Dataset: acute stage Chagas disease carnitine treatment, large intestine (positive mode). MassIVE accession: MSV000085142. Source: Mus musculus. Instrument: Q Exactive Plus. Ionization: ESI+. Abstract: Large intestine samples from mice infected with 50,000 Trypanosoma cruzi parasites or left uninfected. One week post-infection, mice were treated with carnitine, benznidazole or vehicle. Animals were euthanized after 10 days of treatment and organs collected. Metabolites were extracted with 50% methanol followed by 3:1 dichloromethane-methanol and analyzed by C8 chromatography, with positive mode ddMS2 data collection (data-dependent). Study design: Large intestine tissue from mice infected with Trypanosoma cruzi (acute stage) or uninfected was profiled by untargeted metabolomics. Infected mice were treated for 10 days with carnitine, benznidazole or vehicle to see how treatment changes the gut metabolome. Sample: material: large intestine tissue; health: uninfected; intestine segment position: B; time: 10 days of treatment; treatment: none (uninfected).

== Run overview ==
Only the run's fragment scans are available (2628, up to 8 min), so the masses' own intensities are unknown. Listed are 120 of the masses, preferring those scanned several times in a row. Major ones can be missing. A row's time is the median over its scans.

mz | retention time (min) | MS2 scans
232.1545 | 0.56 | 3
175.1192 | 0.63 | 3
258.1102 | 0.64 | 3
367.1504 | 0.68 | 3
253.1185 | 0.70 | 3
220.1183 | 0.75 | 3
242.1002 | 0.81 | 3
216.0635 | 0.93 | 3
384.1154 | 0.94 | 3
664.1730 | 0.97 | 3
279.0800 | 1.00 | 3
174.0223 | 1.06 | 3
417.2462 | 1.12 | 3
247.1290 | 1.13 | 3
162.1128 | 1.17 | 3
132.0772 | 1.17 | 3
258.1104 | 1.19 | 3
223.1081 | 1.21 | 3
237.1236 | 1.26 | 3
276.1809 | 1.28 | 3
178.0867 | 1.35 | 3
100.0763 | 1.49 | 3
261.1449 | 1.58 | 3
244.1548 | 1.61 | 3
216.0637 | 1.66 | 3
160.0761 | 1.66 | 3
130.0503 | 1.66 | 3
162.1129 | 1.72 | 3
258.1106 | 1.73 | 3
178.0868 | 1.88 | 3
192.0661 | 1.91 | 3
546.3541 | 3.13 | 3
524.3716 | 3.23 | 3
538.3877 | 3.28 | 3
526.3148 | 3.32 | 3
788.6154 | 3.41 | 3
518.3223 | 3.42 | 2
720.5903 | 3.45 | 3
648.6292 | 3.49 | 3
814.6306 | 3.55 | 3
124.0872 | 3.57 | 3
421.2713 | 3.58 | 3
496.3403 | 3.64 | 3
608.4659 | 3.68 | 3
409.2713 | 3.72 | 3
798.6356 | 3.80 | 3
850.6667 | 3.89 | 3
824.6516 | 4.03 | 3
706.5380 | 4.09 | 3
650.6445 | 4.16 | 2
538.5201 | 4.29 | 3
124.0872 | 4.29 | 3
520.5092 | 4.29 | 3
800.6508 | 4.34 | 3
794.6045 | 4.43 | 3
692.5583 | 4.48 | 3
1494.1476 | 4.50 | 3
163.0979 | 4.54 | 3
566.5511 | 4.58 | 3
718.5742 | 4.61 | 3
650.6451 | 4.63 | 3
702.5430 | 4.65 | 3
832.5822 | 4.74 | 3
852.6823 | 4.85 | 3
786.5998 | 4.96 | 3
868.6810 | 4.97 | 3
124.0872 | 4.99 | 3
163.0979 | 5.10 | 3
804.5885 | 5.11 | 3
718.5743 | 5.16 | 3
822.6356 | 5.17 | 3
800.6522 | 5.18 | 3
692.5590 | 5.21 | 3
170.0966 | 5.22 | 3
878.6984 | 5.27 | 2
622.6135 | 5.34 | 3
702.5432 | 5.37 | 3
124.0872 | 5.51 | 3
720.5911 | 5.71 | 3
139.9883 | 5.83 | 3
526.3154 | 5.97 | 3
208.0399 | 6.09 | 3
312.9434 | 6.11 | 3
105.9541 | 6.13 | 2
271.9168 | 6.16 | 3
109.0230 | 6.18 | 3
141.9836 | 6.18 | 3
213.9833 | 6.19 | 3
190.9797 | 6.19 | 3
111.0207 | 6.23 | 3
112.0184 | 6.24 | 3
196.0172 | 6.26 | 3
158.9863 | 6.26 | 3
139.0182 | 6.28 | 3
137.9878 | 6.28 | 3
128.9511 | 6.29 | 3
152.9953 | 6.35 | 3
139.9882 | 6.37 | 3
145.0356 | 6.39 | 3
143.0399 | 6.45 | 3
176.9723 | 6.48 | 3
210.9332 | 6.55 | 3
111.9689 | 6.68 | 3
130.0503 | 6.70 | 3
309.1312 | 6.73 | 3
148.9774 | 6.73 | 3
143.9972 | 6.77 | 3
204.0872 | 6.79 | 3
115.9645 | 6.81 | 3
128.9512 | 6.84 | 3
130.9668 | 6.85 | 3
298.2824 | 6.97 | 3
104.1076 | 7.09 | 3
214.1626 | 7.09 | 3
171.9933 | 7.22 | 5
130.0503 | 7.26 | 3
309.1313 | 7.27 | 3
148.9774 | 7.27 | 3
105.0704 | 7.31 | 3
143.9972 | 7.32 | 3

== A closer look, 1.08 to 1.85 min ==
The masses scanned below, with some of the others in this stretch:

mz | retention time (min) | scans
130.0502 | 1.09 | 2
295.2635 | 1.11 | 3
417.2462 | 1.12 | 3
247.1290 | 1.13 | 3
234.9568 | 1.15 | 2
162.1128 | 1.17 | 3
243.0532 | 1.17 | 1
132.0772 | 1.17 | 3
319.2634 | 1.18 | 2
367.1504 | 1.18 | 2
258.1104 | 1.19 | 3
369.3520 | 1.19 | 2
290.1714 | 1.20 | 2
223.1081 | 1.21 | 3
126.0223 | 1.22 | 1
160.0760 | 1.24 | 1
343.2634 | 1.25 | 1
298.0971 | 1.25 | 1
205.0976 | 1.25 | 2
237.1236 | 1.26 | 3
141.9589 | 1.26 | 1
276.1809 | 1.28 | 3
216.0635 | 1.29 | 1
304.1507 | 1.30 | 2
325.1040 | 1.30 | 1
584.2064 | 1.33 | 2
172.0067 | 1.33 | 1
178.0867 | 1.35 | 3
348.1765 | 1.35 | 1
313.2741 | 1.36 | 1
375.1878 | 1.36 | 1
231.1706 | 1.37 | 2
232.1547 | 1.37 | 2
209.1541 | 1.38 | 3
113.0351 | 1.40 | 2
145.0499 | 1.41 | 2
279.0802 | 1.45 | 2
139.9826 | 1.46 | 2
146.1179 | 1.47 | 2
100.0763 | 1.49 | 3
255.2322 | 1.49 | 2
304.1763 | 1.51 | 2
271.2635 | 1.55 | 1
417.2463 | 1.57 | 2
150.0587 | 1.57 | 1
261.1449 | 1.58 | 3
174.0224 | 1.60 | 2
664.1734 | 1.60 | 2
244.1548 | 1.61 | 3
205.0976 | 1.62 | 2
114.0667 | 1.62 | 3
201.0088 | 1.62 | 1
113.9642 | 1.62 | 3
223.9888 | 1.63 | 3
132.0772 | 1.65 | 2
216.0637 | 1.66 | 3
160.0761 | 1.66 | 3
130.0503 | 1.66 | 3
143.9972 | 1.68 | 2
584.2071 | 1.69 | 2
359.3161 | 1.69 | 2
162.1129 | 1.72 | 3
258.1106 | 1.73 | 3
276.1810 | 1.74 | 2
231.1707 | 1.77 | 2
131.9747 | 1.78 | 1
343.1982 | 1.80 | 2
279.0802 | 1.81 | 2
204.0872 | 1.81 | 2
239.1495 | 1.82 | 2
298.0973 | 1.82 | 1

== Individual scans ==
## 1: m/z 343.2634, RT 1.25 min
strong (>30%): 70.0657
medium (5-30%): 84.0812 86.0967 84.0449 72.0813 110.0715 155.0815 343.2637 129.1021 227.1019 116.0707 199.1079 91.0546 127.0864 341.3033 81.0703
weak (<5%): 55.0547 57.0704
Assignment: By mass alone: 116.0707 C5H10NO2+, 110.0715 C5H8N3+, 91.0546 C7H7+, 86.0967 C5H12N+, 84.0812 C5H10N+, 84.0449 C4H6NO+, 81.0703 C6H9+, 72.0813 C4H10N+, 70.0657 C4H8N+.

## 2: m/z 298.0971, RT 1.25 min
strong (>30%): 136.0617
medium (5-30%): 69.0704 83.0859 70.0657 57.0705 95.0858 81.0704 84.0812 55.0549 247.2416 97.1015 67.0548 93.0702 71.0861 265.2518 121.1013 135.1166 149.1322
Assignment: [M+H]+ of C11H15N5O3S, probably 5'-methylthioadenosine, CSCC1OC(n2cnc3c(N)ncnc32)C(O)C1O. Class: 5'-deoxyribonucleosides.
Chance of each structure for C11H15N5O3S [M+H]+: 5'-methylthioadenosine, CSCC1OC(n2cnc3c(N)ncnc32)C(O)C1O (80%); not listed (20%)
Peaks: 136.0617 = C5H6N5+ protonated adenine; 97.1015 = C7H13+; 95.0858 = C7H11+; 93.0702 = C7H9+; 84.0812 = C5H10N+; 83.0859 = C6H11+; 81.0704 = C6H9+; 71.0861 = C5H11+; 70.0657 = C4H8N+; 69.0704 = C5H9+; 67.0548 = C5H7+; 57.0705 = C4H9+; 55.0549 = C4H7+

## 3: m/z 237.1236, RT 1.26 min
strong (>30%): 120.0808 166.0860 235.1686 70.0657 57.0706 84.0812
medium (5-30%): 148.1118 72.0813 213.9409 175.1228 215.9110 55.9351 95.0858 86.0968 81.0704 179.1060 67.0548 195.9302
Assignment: Best ion formula, uncertain: C12H17N2O3+.
Chance of each structure for C12H16N2O3 [M+H]+: beta-Ala-Phe, NCCC(=O)NC(Cc1ccccc1)C(=O)O (16%); Ala-phe, CC(N)C(=O)NC(Cc1ccccc1)C(=O)O (5%); not listed (79%)
Peaks: 175.1228 = C11H15N2+ loss of CH2O3; 166.0860 = C9H12NO2+ loss of C3H5NO; 148.1118 = C10H14N+ loss of C2H3NO3; 120.0808 = C8H10N+ loss of C4H7NO3; 95.0858 = C7H11+ loss of C5H6N2O3; 86.0968 = C5H12N+ loss of C7H5NO3; 84.0812 = C5H10N+ loss of C7H7NO3; 81.0704 = C6H9+ loss of C6H8N2O3; 72.0813 = C4H10N+ loss of C8H7NO3; 70.0657 = C4H8N+ loss of C8H9NO3; 67.0548 = C5H7+ loss of C7H10N2O3; 57.0706 = C4H9+ loss of C8H8N2O3

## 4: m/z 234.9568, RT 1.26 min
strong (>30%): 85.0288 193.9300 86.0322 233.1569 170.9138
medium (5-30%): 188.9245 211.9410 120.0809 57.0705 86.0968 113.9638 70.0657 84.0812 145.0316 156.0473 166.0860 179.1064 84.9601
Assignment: Reads as inorganic or metal-containing ion. A better scan would help confirm this.

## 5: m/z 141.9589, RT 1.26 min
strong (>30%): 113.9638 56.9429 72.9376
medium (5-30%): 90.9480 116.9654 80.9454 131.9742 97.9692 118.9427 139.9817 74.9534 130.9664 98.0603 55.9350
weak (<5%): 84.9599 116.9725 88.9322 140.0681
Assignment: Likely iron adduct ion: FeC3H4NO2+.

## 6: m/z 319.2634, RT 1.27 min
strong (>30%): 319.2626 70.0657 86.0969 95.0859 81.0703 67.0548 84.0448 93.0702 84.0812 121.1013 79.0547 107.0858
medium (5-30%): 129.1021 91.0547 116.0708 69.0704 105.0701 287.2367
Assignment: Neutral losses: CH4O to 287.2367. By mass alone: 121.1013 C9H13+, 116.0708 C5H10NO2+, 107.0858 C8H11+, 105.0701 C8H9+, 95.0859 C7H11+, 93.0702 C7H9+, 91.0547 C7H7+, 86.0969 C5H12N+, 84.0812 C5H10N+, 84.0448 C4H6NO+, 81.0703 C6H9+, 79.0547 C6H7+, 70.0657 C4H8N+, 69.0704 C5H9+, 67.0548 C5H7+.

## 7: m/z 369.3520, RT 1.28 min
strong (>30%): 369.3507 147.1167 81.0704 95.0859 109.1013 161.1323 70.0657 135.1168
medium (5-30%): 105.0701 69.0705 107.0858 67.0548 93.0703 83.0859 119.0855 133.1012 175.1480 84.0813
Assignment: By mass alone: 161.1323 C12H17+, 147.1167 C11H15+, 135.1168 C10H15+, 133.1012 C10H13+, 119.0855 C9H11+, 109.1013 C8H13+, 107.0858 C8H11+, 105.0701 C8H9+, 95.0859 C7H11+, 93.0703 C7H9+, 84.0813 C5H10N+, 83.0859 C6H11+, 81.0704 C6H9+, 70.0657 C4H8N+, 69.0705 C5H9+, 67.0548 C5H7+.

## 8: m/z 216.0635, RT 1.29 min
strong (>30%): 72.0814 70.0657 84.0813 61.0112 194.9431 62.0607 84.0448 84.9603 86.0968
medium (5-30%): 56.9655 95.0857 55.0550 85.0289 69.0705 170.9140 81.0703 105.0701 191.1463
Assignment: Best ion formula, uncertain: C5H15NO6P+. This spectrum alone may not be enough to confirm it.
Chance of each structure for C5H14NO6P [M+H]+: glycerol-3-phosphoethanolamine, NCCOP(=O)(O)OCC(O)CO (49%); not listed (51%)
Peaks: 86.0968 = C5H12N+ loss of H3O6P; 85.0289 = C4H5O2+; 84.0813 = C5H10N+; 84.0448 = C4H6NO+; 72.0814 = C4H10N+ loss of CH5O6P; 70.0657 = C4H8N+; 69.0705 = C5H9+; 62.0607 = C2H8NO+ loss of C3H7O5P; 55.0550 = C4H7+

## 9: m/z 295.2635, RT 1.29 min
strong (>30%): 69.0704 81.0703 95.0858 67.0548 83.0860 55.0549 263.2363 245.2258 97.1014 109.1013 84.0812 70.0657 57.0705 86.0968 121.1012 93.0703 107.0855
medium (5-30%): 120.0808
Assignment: By mass alone: 121.1012 C9H13+, 109.1013 C8H13+, 107.0855 C8H11+, 97.1014 C7H13+, 95.0858 C7H11+, 93.0703 C7H9+, 86.0968 C5H12N+, 84.0812 C5H10N+, 83.0860 C6H11+, 81.0703 C6H9+, 70.0657 C4H8N+, 69.0704 C5H9+, 67.0548 C5H7+, 57.0705 C4H9+, 55.0549 C4H7+.

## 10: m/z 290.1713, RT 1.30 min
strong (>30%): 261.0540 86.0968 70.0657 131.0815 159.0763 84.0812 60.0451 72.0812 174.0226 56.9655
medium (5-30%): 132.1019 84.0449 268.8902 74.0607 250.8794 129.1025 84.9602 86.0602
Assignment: Likely formula C12H23N3O5 ([M+H]+, ion C12H24N3O5+).
Peaks: 159.0763 = C6H11N2O3+ loss of C6H13NO2; 132.1019 = C6H14NO2+ loss of C6H10N2O3; 131.0815 = C5H11N2O2+ loss of C7H13NO3; 129.1025 = C6H13N2O+ loss of C6H11NO4; 86.0968 = C5H12N+; 86.0602 = C4H8NO+; 84.0812 = C5H10N+; 84.0449 = C4H6NO+; 74.0607 = C3H8NO+; 72.0812 = C4H10N+; 70.0657 = C4H8N+; 60.0451 = C2H6NO+

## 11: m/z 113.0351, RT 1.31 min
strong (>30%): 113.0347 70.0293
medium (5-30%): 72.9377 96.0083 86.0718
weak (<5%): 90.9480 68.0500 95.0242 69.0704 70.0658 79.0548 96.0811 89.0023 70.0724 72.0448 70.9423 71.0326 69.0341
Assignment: [M+H]+ of C4H4N2O2, probably Uracil, O=c1cc[nH]c(=O)[nH]1.
Chance of each structure for C4H4N2O2 [M+H]+: Uracil, O=c1cc[nH]c(=O)[nH]1 (76%); not listed (24%)
Peaks: 113.0347 = C4H5N2O2+ (precursor); 96.0083 = C4H2NO2+ loss of NH3; 95.0242 = C4H3N2O+ loss of H2O; 70.0293 = C3H4NO+ loss of HNCO

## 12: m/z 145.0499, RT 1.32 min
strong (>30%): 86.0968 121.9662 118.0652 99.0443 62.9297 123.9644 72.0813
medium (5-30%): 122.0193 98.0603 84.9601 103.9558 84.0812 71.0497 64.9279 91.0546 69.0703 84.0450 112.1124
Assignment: Neutral losses: CH2O2 to 99.0443, C2H2O3 to 71.0497. By mass alone: 99.0443 C5H7O2+, 91.0546 C7H7+, 84.0450 C4H6NO+, 71.0497 C4H7O+, 69.0703 C5H9+.

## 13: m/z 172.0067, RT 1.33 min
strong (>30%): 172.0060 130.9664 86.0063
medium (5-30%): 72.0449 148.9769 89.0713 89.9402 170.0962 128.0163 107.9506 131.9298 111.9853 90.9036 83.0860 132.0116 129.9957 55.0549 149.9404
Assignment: Best ion formula, uncertain: C6H6NO3S+. This spectrum alone may not be enough to confirm it.

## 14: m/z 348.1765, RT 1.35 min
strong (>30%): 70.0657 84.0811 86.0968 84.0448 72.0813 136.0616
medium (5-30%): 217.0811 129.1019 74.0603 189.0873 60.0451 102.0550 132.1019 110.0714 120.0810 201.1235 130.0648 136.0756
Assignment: Likely formula C14H25N3O7 ([M+H]+, ion C14H26N3O7+).
Chance of each structure for C14H25N3O7 [M+H]+: Thr-Asp-Leu, CC(C)CC(NC(=O)C(CC(=O)O)NC(=O)C(N)C(C)O)C(=O)O (8%); Thr-Asp-Ile, CCC(C)C(NC(=O)C(CC(=O)O)NC(=O)C(N)C(C)O)C(=O)O (5%); Ser-Glu-Leu, CC(C)CC(NC(=O)C(CCC(=O)O)NC(=O)C(N)CO)C(=O)O (5%); not listed (82%)
Peaks: 201.1235 = C9H17N2O3+ loss of C5H9NO4; 189.0873 = C7H13N2O4+ loss of C7H13NO3; 136.0756 = C8H10NO+; 136.0616 = C4H10NO4+; 132.1019 = C6H14NO2+; 130.0648 = C9H8N+; 129.1019 = C6H13N2O+; 120.0810 = C8H10N+; 110.0714 = C5H8N3+; 102.0550 = C4H8NO2+; 86.0968 = C5H12N+; 84.0811 = C5H10N+; 84.0448 = C4H6NO+; 74.0603 = C3H8NO+; 72.0813 = C4H10N+; 70.0657 = C4H8N+; 60.0451 = C2H6NO+

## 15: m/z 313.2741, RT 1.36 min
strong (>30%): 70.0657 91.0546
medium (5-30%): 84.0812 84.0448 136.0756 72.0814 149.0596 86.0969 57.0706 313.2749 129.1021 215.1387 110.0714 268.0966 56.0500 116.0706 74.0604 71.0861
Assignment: By mass alone: 110.0714 C5H8N3+, 91.0546 C7H7+, 86.0969 C5H12N+, 84.0812 C5H10N+, 84.0448 C4H6NO+, 74.0604 C3H8NO+, 72.0814 C4H10N+, 71.0861 C5H11+, 70.0657 C4H8N+, 57.0706 C4H9+, 56.0500 C3H6N+.

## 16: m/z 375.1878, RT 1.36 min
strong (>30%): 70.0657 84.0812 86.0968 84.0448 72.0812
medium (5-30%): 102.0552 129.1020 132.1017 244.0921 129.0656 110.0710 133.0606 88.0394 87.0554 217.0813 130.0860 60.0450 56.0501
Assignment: Likely formula C15H26N4O7 ([M+H]+, ion C15H27N4O7+).
Chance of each structure for C15H26N4O7 [M+H]+: Gln-Asp-Ile, CCC(C)C(NC(=O)C(CC(=O)O)NC(=O)C(N)CCC(N)=O)C(=O)O (7%); Asn-Glu-Ile, CCC(C)C(NC(=O)C(CCC(=O)O)NC(=O)C(N)CC(N)=O)C(=O)O (3%); not listed (90%)
Peaks: 244.0921 = C9H14N3O5+ loss of C6H13NO2; 217.0813 = C8H13N2O5+ loss of C7H14N2O2; 133.0606 = C4H9N2O3+; 132.1017 = C6H14NO2+; 130.0860 = C6H12NO2+; 129.1020 = C6H13N2O+; 129.0656 = C5H9N2O2+; 110.0710 = C5H8N3+; 102.0552 = C4H8NO2+; 88.0394 = C3H6NO2+; 87.0554 = C3H7N2O+; 86.0968 = C5H12N+; 84.0812 = C5H10N+; 84.0448 = C4H6NO+; 72.0812 = C4H10N+; 70.0657 = C4H8N+; 60.0450 = C2H6NO+; 56.0501 = C3H6N+

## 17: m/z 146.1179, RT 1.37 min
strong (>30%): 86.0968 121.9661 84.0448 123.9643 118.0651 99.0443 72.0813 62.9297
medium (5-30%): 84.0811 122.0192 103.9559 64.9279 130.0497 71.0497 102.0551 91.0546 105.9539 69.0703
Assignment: Ion formula C7H16NO2+; adduct and structure open. A better scan would help confirm this. Much of the strong signal is not assigned to this ion.

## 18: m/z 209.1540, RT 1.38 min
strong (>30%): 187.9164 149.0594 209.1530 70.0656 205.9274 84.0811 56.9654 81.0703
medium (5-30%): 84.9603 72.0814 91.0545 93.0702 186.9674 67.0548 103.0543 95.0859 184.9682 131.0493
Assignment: By mass alone: 95.0859 C7H11+, 93.0702 C7H9+, 91.0545 C7H7+, 81.0703 C6H9+, 72.0814 C4H10N+, 67.0548 C5H7+.

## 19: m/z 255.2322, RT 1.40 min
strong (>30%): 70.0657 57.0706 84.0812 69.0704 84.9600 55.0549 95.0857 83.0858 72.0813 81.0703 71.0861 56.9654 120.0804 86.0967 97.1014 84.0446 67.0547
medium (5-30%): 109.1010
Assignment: By mass alone: 109.1010 C8H13+, 97.1014 C7H13+, 95.0857 C7H11+, 83.0858 C6H11+, 81.0703 C6H9+, 71.0861 C5H11+, 69.0704 C5H9+, 67.0547 C5H7+, 57.0706 C4H9+, 55.0549 C4H7+.

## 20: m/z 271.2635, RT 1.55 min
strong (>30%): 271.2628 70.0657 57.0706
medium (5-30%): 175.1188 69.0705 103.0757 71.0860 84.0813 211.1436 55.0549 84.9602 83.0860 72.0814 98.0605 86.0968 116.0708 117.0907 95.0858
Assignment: By mass alone: 103.0757 C5H11O2+, 83.0860 C6H11+, 71.0860 C5H11+, 70.0657 C4H8N+, 69.0705 C5H9+, 57.0706 C4H9+, 55.0549 C4H7+.

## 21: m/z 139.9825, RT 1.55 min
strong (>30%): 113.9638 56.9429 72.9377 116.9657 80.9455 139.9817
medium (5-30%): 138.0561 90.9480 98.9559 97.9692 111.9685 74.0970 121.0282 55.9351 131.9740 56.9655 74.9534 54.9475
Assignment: Reads as inorganic or metal-containing ion.

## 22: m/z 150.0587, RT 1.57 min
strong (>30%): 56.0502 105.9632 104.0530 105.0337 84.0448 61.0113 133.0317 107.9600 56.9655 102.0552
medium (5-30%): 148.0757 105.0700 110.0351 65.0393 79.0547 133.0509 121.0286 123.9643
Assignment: Ion formula C5H12NO2S+; adduct and structure open.

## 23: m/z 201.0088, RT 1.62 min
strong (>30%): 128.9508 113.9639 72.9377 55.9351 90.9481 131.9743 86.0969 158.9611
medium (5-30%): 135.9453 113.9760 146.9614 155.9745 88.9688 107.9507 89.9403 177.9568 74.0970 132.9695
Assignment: Likely iron adduct ion: FeC7H10N2Na+.

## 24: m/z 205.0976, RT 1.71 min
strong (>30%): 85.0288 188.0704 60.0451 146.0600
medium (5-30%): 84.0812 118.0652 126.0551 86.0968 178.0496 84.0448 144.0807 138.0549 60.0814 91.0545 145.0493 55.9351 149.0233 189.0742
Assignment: Tentatively Tryptophan, NC(Cc1c[nH]c2ccccc12)C(=O)O (C11H12N2O2, [M+H]+). Class: Indoles and derivatives.
Chance of each structure for C11H12N2O2 [M+H]+: Tryptophan, NC(Cc1c[nH]c2ccccc12)C(=O)O (62%); not listed (38%)
Peaks: 188.0704 = C11H10NO2+ loss of NH3; 146.0600 = C9H8NO+ loss of C2H5NO; 144.0807 = C10H10N+ loss of CH3NO2; 138.0549 = C7H8NO2+ loss of C4H5N; 126.0551 = C6H8NO2+ loss of C5H5N; 118.0652 = C8H8N+ loss of C3H5NO2; 91.0545 = C7H7+ loss of C4H6N2O2; 85.0288 = C4H5O2+ loss of C7H8N2; 84.0812 = C5H10N+ loss of C6H3NO2; 84.0448 = C4H6NO+ loss of C7H7NO; 60.0451 = C2H6NO+ loss of C9H7NO

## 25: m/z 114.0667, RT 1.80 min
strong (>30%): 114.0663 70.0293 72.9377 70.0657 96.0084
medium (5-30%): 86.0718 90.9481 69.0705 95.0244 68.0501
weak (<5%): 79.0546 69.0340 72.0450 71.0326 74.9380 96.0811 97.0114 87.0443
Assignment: Likely Creatinine, CN1CC(=O)NC1=N or a close isomer (C4H7N3O, [M+H]+).

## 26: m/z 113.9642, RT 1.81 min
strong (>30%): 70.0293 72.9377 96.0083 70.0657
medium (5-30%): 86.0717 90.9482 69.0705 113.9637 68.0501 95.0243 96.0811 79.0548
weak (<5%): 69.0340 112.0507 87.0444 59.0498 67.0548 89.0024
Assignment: Not annotated.

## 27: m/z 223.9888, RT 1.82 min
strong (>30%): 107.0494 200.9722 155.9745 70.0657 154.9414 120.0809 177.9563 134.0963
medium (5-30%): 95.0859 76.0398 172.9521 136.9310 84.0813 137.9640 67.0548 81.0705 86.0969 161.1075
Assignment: Reads as inorganic or metal-containing ion. A better scan would help confirm this.

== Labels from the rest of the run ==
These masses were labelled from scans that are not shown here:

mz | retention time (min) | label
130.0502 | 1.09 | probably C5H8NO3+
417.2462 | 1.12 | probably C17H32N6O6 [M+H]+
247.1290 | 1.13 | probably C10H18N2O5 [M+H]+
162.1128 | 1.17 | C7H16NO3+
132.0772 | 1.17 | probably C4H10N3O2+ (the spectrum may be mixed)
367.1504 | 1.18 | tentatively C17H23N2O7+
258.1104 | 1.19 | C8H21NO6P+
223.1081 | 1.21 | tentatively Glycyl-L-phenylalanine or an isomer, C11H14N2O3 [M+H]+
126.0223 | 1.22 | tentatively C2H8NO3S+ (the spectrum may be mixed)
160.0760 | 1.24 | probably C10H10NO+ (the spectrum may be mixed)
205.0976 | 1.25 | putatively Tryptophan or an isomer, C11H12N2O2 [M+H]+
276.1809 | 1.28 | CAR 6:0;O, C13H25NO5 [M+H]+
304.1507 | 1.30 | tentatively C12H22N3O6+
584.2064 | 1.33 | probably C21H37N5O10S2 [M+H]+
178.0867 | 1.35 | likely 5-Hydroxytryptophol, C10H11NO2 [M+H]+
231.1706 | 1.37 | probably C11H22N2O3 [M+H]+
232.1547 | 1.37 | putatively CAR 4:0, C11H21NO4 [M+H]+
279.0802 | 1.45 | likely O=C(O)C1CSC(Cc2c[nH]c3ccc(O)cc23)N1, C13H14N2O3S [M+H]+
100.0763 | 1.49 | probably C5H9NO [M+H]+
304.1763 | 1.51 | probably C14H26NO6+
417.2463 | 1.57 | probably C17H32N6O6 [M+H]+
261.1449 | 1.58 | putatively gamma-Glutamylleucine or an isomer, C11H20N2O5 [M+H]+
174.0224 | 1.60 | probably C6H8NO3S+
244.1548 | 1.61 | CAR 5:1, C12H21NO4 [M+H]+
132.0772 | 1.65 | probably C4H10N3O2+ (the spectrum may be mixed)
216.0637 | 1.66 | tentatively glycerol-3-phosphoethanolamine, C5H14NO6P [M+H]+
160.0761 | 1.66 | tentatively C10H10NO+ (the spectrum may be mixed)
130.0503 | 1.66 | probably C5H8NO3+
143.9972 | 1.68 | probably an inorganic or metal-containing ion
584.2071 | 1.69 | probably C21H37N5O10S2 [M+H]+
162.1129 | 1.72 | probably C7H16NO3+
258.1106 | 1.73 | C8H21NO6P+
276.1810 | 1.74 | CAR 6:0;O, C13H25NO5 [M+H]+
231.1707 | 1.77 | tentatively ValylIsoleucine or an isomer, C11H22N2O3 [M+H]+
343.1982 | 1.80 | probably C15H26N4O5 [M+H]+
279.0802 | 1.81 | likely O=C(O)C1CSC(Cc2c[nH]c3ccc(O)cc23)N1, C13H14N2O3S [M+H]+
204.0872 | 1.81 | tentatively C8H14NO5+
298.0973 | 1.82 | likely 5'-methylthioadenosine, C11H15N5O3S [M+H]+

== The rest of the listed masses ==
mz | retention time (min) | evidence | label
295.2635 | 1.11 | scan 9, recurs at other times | unassigned (perhaps background, or a peak's tail)
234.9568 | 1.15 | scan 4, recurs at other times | probably an inorganic or metal-containing ion (perhaps background, or a peak's tail)
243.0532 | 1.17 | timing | probably [M+K]+ of the molecule that gives 205.0976 (putatively Tryptophan or an isomer)
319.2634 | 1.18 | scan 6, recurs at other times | unassigned (perhaps background, or a peak's tail)
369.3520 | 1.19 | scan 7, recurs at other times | unassigned (perhaps background, or a peak's tail)
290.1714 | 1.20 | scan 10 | probably C12H23N3O5 [M+H]+
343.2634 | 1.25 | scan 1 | unassigned
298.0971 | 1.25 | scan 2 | likely 5'-methylthioadenosine, C11H15N5O3S [M+H]+
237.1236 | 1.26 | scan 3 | tentatively C12H17N2O3+
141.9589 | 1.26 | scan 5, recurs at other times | probably an iron adduct ion (perhaps background, or a peak's tail)
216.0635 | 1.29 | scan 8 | tentatively C5H15NO6P+
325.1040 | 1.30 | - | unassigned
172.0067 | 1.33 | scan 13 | tentatively C6H6NO3S+
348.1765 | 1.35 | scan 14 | probably C14H25N3O7 [M+H]+
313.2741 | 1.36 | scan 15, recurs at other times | unassigned (perhaps background, or a peak's tail)
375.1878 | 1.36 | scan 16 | probably C15H26N4O7 [M+H]+
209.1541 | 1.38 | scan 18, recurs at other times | unassigned (perhaps background, or a peak's tail)
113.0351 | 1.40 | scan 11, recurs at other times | likely Uracil, C4H4N2O2 [M+H]+ (perhaps background, or a peak's tail)
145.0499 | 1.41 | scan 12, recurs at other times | unassigned (perhaps background, or a peak's tail)
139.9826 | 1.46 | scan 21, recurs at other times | probably an inorganic or metal-containing ion (perhaps background, or a peak's tail)
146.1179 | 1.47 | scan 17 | probably C7H16NO2+ (the spectrum may be mixed)
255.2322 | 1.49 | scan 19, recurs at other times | unassigned (perhaps background, or a peak's tail)
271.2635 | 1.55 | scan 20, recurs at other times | unassigned (perhaps background, or a peak's tail)
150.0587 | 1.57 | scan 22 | probably C5H12NO2S+
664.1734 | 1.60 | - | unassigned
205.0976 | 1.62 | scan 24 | tentatively Tryptophan, C11H12N2O2 [M+H]+
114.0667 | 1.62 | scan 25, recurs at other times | likely Creatinine or an isomer, C4H7N3O [M+H]+ (perhaps background, or a peak's tail)
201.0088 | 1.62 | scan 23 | probably an iron adduct ion
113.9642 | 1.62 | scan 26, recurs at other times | unassigned (perhaps background, or a peak's tail)
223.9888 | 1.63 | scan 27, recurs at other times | probably an inorganic or metal-containing ion (perhaps background, or a peak's tail)
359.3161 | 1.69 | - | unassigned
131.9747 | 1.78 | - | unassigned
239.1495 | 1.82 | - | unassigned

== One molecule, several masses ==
- At 1.25 min, 2 masses probably come from one molecule, putatively Tryptophan or an isomer (C11H12N2O2): 205.0976 [M+H]+ and 243.0532 [M+K]+.